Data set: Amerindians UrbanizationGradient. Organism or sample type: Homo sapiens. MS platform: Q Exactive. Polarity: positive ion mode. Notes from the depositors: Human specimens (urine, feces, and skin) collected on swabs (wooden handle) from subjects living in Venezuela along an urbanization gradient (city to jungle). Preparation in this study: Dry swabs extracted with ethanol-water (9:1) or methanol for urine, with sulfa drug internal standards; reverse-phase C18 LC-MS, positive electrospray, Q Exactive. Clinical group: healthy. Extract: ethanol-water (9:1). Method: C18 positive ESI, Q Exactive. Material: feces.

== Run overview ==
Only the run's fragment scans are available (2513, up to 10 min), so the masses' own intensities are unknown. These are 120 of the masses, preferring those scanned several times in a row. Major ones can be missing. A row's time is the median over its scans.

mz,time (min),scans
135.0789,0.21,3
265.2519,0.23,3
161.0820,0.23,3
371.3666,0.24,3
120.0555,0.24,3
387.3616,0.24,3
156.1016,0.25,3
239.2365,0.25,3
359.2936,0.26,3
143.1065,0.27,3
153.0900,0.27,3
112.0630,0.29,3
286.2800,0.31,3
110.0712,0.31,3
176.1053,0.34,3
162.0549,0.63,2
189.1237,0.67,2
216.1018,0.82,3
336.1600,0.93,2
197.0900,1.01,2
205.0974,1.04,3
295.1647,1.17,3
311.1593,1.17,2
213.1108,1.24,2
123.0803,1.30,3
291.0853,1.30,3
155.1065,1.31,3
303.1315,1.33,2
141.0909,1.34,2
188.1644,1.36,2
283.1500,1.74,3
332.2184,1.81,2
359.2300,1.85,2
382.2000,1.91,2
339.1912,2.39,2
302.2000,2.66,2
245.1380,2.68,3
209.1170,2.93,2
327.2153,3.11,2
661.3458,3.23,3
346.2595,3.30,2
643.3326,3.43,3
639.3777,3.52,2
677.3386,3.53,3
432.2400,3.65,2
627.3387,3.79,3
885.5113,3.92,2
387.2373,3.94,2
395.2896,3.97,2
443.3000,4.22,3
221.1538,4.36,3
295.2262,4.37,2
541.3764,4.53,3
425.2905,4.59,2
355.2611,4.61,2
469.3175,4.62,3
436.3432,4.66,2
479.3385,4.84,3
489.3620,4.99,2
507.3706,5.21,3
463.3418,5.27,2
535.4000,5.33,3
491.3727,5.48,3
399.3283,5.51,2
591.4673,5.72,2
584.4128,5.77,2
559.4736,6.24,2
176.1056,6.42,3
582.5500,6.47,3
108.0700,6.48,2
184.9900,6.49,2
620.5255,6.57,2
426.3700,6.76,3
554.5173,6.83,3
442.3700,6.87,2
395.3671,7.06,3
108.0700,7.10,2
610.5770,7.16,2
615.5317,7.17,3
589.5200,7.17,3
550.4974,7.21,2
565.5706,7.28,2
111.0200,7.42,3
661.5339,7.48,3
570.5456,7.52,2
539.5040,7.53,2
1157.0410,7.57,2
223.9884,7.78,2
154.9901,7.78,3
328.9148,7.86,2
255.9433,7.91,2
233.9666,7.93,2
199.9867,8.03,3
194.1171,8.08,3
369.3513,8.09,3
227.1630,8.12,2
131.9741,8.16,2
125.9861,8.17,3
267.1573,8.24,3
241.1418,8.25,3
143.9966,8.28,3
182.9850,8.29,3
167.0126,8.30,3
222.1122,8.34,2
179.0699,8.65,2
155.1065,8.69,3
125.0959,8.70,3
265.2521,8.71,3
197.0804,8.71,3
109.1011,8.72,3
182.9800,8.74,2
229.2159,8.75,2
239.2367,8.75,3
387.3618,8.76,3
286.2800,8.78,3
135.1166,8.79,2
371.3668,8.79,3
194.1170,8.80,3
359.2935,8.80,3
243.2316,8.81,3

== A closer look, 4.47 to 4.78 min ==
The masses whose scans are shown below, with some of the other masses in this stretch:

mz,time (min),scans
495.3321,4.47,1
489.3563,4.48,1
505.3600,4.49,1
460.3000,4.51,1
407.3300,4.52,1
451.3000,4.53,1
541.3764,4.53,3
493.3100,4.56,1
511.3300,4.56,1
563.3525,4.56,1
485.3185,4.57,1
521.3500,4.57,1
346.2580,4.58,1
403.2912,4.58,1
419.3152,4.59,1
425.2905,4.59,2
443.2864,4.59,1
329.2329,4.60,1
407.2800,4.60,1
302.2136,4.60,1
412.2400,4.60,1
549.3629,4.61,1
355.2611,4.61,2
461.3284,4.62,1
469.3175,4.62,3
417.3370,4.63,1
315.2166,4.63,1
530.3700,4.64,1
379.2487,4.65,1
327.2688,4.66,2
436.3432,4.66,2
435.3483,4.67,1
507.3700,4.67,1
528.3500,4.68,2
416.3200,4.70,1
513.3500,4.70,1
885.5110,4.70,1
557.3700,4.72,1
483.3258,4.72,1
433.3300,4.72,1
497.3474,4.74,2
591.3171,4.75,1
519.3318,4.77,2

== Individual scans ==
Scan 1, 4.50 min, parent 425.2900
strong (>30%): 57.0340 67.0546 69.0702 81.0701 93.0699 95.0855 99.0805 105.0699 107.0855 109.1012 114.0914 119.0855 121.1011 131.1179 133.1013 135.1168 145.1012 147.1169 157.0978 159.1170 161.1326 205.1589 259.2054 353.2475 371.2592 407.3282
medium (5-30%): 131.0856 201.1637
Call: Ion formula probably C24H41O6+.
Assigned peaks: 371.2592: C24H35O3+ (3 H2O lost); 353.2475: C24H33O2+; 259.2054: C18H27O+ (C6H14O5 lost); 205.1589: C14H21O+; 201.1637: C15H21+; 161.1326: C12H17+; 159.1170: C12H15+; 147.1169: C11H15+; 145.1012: C11H13+; 131.0856: C10H11+; 119.0855: C9H11+; 109.1012: C8H13+; 107.0855: C8H11+; 105.0699: C8H9+; 99.0805: C6H11O+; 95.0855: C7H11+; 93.0699: C7H9+; 81.0701: C6H9+; 69.0702: C5H9+; 67.0546: C5H7+; 57.0340: C3H5O+

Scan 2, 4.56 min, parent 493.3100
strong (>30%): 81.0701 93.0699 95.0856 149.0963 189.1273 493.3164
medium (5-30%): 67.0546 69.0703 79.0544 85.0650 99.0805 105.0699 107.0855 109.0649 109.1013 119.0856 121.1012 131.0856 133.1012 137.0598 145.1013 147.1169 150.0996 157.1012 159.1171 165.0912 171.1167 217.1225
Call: By mass alone: 171.1167 C13H15+, 159.1171 C12H15+, 157.1012 C12H13+, 147.1169 C11H15+, 145.1013 C11H13+, 131.0856 C10H11+, 119.0856 C9H11+, 109.1013 C8H13+, 107.0855 C8H11+, 105.0699 C8H9+, 95.0856 C7H11+, 93.0699 C7H9+, 81.0701 C6H9+, 79.0544 C6H7+, 69.0703 C5H9+, 67.0546 C5H7+. Tentative formulas, best first: C27H45N2O4S+, score 0.15; C35H41O2+, score 0.09. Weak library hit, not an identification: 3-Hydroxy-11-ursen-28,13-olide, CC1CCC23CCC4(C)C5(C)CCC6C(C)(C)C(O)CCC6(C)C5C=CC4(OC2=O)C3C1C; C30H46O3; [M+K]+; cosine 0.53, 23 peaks.

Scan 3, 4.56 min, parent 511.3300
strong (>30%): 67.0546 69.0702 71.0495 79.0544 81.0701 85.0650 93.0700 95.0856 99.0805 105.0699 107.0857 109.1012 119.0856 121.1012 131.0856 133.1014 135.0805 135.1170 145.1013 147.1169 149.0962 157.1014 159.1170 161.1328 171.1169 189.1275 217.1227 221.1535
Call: Ion formula probably C24H48NO10+. The selected precursor is its M+1 isotope peak.

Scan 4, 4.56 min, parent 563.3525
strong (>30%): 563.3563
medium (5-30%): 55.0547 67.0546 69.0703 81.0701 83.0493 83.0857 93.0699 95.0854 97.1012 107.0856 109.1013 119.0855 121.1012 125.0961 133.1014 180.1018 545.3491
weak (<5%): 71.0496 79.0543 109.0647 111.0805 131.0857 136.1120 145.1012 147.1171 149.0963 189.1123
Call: By mass alone: 147.1171 C11H15+, 145.1012 C11H13+, 136.1120 C9H14N+, 131.0857 C10H11+, 119.0855 C9H11+, 109.1013 C8H13+, 107.0856 C8H11+, 97.1012 C7H13+, 95.0854 C7H11+, 93.0699 C7H9+, 83.0857 C6H11+, 81.0701 C6H9+, 79.0543 C6H7+, 69.0703 C5H9+, 67.0546 C5H7+, 55.0547 C4H7+. Tentative formulas, best first: C27H51N2O10+, score 0.12.

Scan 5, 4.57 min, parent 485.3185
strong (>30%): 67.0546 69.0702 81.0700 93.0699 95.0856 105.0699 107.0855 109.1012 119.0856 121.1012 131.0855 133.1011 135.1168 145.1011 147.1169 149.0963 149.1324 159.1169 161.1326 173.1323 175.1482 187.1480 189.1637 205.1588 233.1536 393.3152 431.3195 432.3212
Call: By mass alone: 173.1323 C13H17+, 161.1326 C12H17+, 159.1169 C12H15+, 149.1324 C11H17+, 147.1169 C11H15+, 145.1011 C11H13+, 131.0855 C10H11+, 119.0856 C9H11+, 109.1012 C8H13+, 107.0855 C8H11+, 105.0699 C8H9+, 95.0856 C7H11+, 93.0699 C7H9+, 81.0700 C6H9+, 69.0702 C5H9+, 67.0546 C5H7+.

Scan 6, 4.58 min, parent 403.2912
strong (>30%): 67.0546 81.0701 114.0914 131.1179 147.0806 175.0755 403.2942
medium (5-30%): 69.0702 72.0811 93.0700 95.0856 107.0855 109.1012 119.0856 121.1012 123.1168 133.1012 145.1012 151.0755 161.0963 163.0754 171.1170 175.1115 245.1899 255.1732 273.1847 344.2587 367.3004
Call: By mass alone: 171.1170 C13H15+, 145.1012 C11H13+, 123.1168 C9H15+, 119.0856 C9H11+, 109.1012 C8H13+, 107.0855 C8H11+, 95.0856 C7H11+, 93.0700 C7H9+, 81.0701 C6H9+, 72.0811 C4H10N+, 69.0702 C5H9+, 67.0546 C5H7+. Tentative formulas, best first: C19H39N4O5+, score 0.21.

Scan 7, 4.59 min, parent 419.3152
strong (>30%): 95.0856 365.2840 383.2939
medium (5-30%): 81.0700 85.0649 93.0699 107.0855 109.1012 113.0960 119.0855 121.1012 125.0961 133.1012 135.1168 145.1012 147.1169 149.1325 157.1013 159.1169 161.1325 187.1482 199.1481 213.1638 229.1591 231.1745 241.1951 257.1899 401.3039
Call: Level 3: related to the [M+H-2H2O]+ ion of 5beta-Bufol, CC(CCCC(C)(O)CO)C1CCC2C3C(O)CC4CC(O)CCC4(C)C3CC(O)C12C, with +O -CH2 (+1.9793 Da). (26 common, 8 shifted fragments) Ion formula C26H43O4+. Treat the relationship as a lead only.
Assigned peaks: 401.3039: C26H41O3+ (H2O lost); 383.2939: C26H39O2+ (2 H2O lost); 365.2840: C26H37O+ (3 H2O lost); 257.1899: C18H25O+ (C8H18O3 lost); 241.1951: C18H25+ (C8H18O4 lost); 229.1591: C16H21O+ (C10H22O3 lost); 213.1638: C16H21+; 199.1481: C15H19+; 187.1482: C14H19+; 161.1325: C12H17+; 159.1169: C12H15+; 157.1013: C12H13+; 149.1325: C11H17+; 147.1169: C11H15+; 145.1012: C11H13+; 119.0855: C9H11+; 109.1012: C8H13+; 107.0855: C8H11+; 95.0856: C7H11+

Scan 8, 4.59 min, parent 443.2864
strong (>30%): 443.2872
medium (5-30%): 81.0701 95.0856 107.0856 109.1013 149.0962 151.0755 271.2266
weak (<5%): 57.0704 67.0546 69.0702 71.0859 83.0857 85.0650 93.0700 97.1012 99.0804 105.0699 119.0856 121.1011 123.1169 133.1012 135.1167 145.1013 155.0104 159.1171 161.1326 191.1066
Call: Likely formula C24H40N2O4 ([M+Na]+, ion C24H40N2NaO4+). Another ion of the same compound would help confirm this.
Assigned peaks: 443.2872: C24H40N2NaO4+ precursor; 271.2266: C16H31O3+ (C8H9N2NaO lost); 191.1066: C12H15O2+; 161.1326: C12H17+; 159.1171: C12H15+; 151.0755: C9H11O2+; 149.0962: C10H13O+; 145.1013: C11H13+; 123.1169: C9H15+; 119.0856: C9H11+; 109.1013: C8H13+; 107.0856: C8H11+; 105.0699: C8H9+; 99.0804: C6H11O+; 97.1012: C7H13+; 95.0856: C7H11+; 93.0700: C7H9+; 85.0650: C5H9O+; 83.0857: C6H11+; 81.0701: C6H9+; 71.0859: C5H11+; 69.0702: C5H9+; 67.0546: C5H7+; 57.0704: C4H9+

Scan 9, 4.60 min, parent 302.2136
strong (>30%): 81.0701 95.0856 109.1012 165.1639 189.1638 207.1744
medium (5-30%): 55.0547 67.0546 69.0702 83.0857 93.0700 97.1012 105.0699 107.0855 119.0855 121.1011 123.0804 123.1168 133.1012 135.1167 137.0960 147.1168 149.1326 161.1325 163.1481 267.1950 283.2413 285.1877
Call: Ion formula probably C16H32NO2S+.
Assigned peaks: 285.1877: C16H29O2S+ (NH3 lost); 207.1744: C14H23O+; 189.1638: C14H21+; 165.1639: C12H21+ (C4H11NO2S lost); 163.1481: C12H19+; 161.1325: C12H17+; 149.1326: C11H17+; 147.1168: C11H15+; 137.0960: C9H13O+; 123.1168: C9H15+ (C7H17NO2S lost); 123.0804: C8H11O+; 119.0855: C9H11+; 109.1012: C8H13+ (C8H19NO2S lost); 107.0855: C8H11+; 105.0699: C8H9+; 97.1012: C7H13+; 95.0856: C7H11+; 93.0700: C7H9+; 83.0857: C6H11+; 81.0701: C6H9+; 69.0702: C5H9+; 67.0546: C5H7+; 55.0547: C4H7+

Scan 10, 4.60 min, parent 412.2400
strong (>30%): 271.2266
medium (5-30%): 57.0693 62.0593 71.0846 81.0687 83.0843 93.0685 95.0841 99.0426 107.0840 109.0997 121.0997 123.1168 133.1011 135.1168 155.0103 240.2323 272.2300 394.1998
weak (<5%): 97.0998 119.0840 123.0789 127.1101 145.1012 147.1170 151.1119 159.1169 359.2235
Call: By mass alone: 123.1168 C9H15+, 83.0843 C6H11+, 71.0846 C5H11+, 62.0593 C2H8NO+, 57.0693 C4H9+.

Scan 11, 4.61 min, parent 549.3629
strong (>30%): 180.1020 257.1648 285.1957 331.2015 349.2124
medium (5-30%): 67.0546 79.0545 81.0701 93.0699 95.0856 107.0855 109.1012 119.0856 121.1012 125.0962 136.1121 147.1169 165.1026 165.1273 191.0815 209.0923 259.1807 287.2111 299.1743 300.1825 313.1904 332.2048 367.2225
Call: By mass alone: 147.1169 C11H15+, 136.1121 C9H14N+, 119.0856 C9H11+, 109.1012 C8H13+, 107.0855 C8H11+, 95.0856 C7H11+, 93.0699 C7H9+, 81.0701 C6H9+, 79.0545 C6H7+, 67.0546 C5H7+. Tentative formulas, best first: C29H49N4O6+, score 0.25.

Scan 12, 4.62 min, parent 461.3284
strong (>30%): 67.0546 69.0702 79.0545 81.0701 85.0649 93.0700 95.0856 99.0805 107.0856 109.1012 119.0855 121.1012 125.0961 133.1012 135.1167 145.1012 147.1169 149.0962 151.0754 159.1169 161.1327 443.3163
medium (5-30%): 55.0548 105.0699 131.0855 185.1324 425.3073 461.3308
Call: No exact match. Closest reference: alisol A 24-acetate, CC(=O)OC(C(O)CC(C)C1=C2CC(O)C3C4(C)CCC(=O)C(C)(C)C4CCC3(C)C2(C)CC1)C(C)(C)O ([M+H-H2O]+ 515.3731), shifted by -54.0470 (-C4H6). 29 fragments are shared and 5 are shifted. Ion formula C28H45O5+. The link is tentative.
Assigned peaks: 461.3308: C28H45O5+ precursor; 185.1324: C14H17+; 161.1327: C12H17+; 159.1169: C12H15+; 149.0962: C10H13O+; 147.1169: C11H15+; 145.1012: C11H13+; 131.0855: C10H11+; 125.0961: C8H13O+; 119.0855: C9H11+; 109.1012: C8H13+; 107.0856: C8H11+; 105.0699: C8H9+; 95.0856: C7H11+; 93.0700: C7H9+; 81.0701: C6H9+; 79.0545: C6H7+; 69.0702: C5H9+; 67.0546: C5H7+; 55.0548: C4H7+

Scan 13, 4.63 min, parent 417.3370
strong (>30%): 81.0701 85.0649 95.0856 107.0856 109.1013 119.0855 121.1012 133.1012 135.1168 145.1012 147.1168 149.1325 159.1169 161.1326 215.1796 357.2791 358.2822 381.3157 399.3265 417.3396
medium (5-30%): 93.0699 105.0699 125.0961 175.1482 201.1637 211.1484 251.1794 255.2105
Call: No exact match. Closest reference: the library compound, CC(C)CCCC(C)C1CCC2C3CC4OC45CC(O)CCC5(C)C3CCC12C ([M+H]+ 403.3571), shifted by +13.9793 (+O -H2). 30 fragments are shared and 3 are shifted. So [M+H]+ of C27H44O3. The formula is firmer than the structure.
Assigned peaks: 417.3396: C27H45O3+ precursor; 399.3265: C27H43O2+ (H2O lost); 381.3157: C27H41O+ (2 H2O lost); 255.2105: C19H27+ (C8H18O3 lost); 215.1796: C16H23+; 201.1637: C15H21+; 175.1482: C13H19+; 161.1326: C12H17+; 159.1169: C12H15+; 149.1325: C11H17+; 147.1168: C11H15+; 145.1012: C11H13+; 119.0855: C9H11+; 109.1013: C8H13+; 107.0856: C8H11+; 105.0699: C8H9+; 95.0856: C7H11+; 93.0699: C7H9+; 85.0649: C5H9O+; 81.0701: C6H9+

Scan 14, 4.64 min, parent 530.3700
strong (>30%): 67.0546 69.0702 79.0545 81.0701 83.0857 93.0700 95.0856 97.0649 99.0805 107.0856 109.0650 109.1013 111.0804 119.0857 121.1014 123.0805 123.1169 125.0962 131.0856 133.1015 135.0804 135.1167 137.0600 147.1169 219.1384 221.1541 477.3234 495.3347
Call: Ion formula probably C28H52NO8+.
Assigned peaks: 495.3347: C28H47O7+ (H2O + NH3 lost); 477.3234: C28H45O6+ (2 H2O + NH3 lost); 221.1541: C14H21O2+; 219.1384: C14H19O2+; 147.1169: C11H15+; 137.0600: C8H9O2+; 135.0804: C9H11O+; 131.0856: C10H11+; 125.0962: C8H13O+; 123.1169: C9H15+; 123.0805: C8H11O+; 119.0857: C9H11+; 111.0804: C7H11O+; 109.1013: C8H13+; 109.0650: C7H9O+; 107.0856: C8H11+; 99.0805: C6H11O+; 97.0649: C6H9O+; 95.0856: C7H11+; 93.0700: C7H9+; 83.0857: C6H11+; 81.0701: C6H9+; 79.0545: C6H7+; 69.0702: C5H9+; 67.0546: C5H7+

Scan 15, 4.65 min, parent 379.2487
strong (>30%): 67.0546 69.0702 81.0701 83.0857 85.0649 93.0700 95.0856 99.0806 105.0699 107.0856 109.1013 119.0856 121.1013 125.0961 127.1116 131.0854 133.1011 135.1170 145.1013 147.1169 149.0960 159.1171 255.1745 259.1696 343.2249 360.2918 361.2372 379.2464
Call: Likely formula C22H34O5 ([M+H]+, ion C22H35O5+).
Assigned peaks: 379.2464: C22H35O5+ precursor; 361.2372: C22H33O4+ (H2O lost); 343.2249: C22H31O3+ (2 H2O lost); 259.1696: C17H23O2+ (C5H12O3 lost); 159.1171: C12H15+; 149.0960: C10H13O+; 147.1169: C11H15+; 145.1013: C11H13+; 131.0854: C10H11+; 127.1116: C8H15O+; 125.0961: C8H13O+; 119.0856: C9H11+; 109.1013: C8H13+; 107.0856: C8H11+; 105.0699: C8H9+; 99.0806: C6H11O+; 95.0856: C7H11+; 93.0700: C7H9+; 85.0649: C5H9O+; 83.0857: C6H11+; 81.0701: C6H9+; 69.0702: C5H9+; 67.0546: C5H7+

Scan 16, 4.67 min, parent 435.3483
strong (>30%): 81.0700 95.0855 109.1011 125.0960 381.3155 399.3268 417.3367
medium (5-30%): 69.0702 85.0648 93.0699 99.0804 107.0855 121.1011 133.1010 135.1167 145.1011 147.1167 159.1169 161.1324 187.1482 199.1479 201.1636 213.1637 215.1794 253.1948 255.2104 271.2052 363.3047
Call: Ion formula C27H47O4+; adduct and structure open. Likely class: Steroids and steroid derivatives.
Assigned peaks: 417.3367: C27H45O3+ (H2O lost); 399.3268: C27H43O2+ (2 H2O lost); 381.3155: C27H41O+ (3 H2O lost); 363.3047: C27H39+; 215.1794: C16H23+; 213.1637: C16H21+; 201.1636: C15H21+; 199.1479: C15H19+; 187.1482: C14H19+; 161.1324: C12H17+; 159.1169: C12H15+; 147.1167: C11H15+; 145.1011: C11H13+; 125.0960: C8H13O+; 109.1011: C8H13+; 107.0855: C8H11+; 99.0804: C6H11O+; 95.0855: C7H11+; 93.0699: C7H9+; 85.0648: C5H9O+; 81.0700: C6H9+; 69.0702: C5H9+

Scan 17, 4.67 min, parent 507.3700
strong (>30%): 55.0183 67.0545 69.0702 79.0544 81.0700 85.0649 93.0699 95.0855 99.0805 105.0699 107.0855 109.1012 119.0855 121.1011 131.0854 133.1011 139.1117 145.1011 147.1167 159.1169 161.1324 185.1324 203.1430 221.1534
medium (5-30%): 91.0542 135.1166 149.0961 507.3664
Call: Ion formula C30H51O6+; adduct and structure open.
Assigned peaks: 507.3664: C30H51O6+ precursor; 221.1534: C14H21O2+; 203.1430: C14H19O+; 185.1324: C14H17+; 161.1324: C12H17+; 159.1169: C12H15+; 149.0961: C10H13O+; 147.1167: C11H15+; 145.1011: C11H13+; 139.1117: C9H15O+; 131.0854: C10H11+; 119.0855: C9H11+; 109.1012: C8H13+; 107.0855: C8H11+; 105.0699: C8H9+; 99.0805: C6H11O+; 95.0855: C7H11+; 93.0699: C7H9+; 91.0542: C7H7+; 85.0649: C5H9O+; 81.0700: C6H9+; 79.0544: C6H7+; 69.0702: C5H9+; 67.0545: C5H7+; 55.0183: C3H3O+

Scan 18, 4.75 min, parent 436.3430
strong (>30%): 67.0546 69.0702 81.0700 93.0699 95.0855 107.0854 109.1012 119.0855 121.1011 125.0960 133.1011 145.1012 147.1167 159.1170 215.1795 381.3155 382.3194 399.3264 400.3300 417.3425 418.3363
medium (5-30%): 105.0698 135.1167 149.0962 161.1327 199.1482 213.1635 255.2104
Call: Ion formula C26H46NO4+; adduct and structure open.
Assigned peaks: 215.1795: C16H23+; 213.1635: C16H21+; 199.1482: C15H19+; 161.1327: C12H17+; 159.1170: C12H15+; 149.0962: C10H13O+; 147.1167: C11H15+; 145.1012: C11H13+; 125.0960: C8H13O+; 119.0855: C9H11+; 109.1012: C8H13+; 107.0854: C8H11+; 105.0698: C8H9+; 95.0855: C7H11+; 93.0699: C7H9+; 81.0700: C6H9+; 69.0702: C5H9+; 67.0546: C5H7+

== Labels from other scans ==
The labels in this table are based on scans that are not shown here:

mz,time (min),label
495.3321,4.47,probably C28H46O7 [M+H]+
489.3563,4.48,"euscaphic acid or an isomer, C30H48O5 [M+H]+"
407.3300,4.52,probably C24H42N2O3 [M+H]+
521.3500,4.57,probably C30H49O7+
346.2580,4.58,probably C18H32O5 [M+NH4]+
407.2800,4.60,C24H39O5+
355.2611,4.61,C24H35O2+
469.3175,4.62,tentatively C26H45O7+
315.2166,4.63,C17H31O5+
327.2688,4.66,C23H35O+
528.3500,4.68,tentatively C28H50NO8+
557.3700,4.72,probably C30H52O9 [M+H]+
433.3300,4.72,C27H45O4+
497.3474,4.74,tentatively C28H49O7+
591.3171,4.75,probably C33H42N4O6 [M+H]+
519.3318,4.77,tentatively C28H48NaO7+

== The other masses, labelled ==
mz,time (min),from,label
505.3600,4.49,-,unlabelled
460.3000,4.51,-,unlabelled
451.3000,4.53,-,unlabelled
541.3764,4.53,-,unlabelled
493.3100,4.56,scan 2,unlabelled
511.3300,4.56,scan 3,perhaps an isotope peak of C24H48NO10+
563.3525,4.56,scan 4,unlabelled
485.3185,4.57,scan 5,unlabelled
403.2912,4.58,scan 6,unlabelled
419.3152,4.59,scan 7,C26H43O4+
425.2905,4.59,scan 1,tentatively C24H41O6+
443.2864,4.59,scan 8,probably C24H40N2O4 [M+Na]+
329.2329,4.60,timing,probably [M+H]+ of the molecule that gives 346.2580 (C18H32O5)
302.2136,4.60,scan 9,tentatively C16H32NO2S+
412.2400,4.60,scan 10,unlabelled
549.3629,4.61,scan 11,unlabelled
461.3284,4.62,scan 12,C28H45O5+
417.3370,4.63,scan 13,probably C27H44O3 [M+H]+
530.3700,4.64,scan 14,tentatively C28H52NO8+
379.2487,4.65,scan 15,probably C22H34O5 [M+H]+
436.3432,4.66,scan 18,C26H46NO4+
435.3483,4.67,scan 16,C27H47O4+
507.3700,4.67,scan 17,C30H51O6+
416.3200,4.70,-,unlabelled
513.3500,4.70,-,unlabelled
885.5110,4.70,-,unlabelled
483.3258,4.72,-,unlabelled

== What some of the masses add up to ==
- At 4.58 min, 2 masses probably come from one molecule, C18H32O5: 346.2580 [M+NH4]+ and 329.2329 [M+H]+.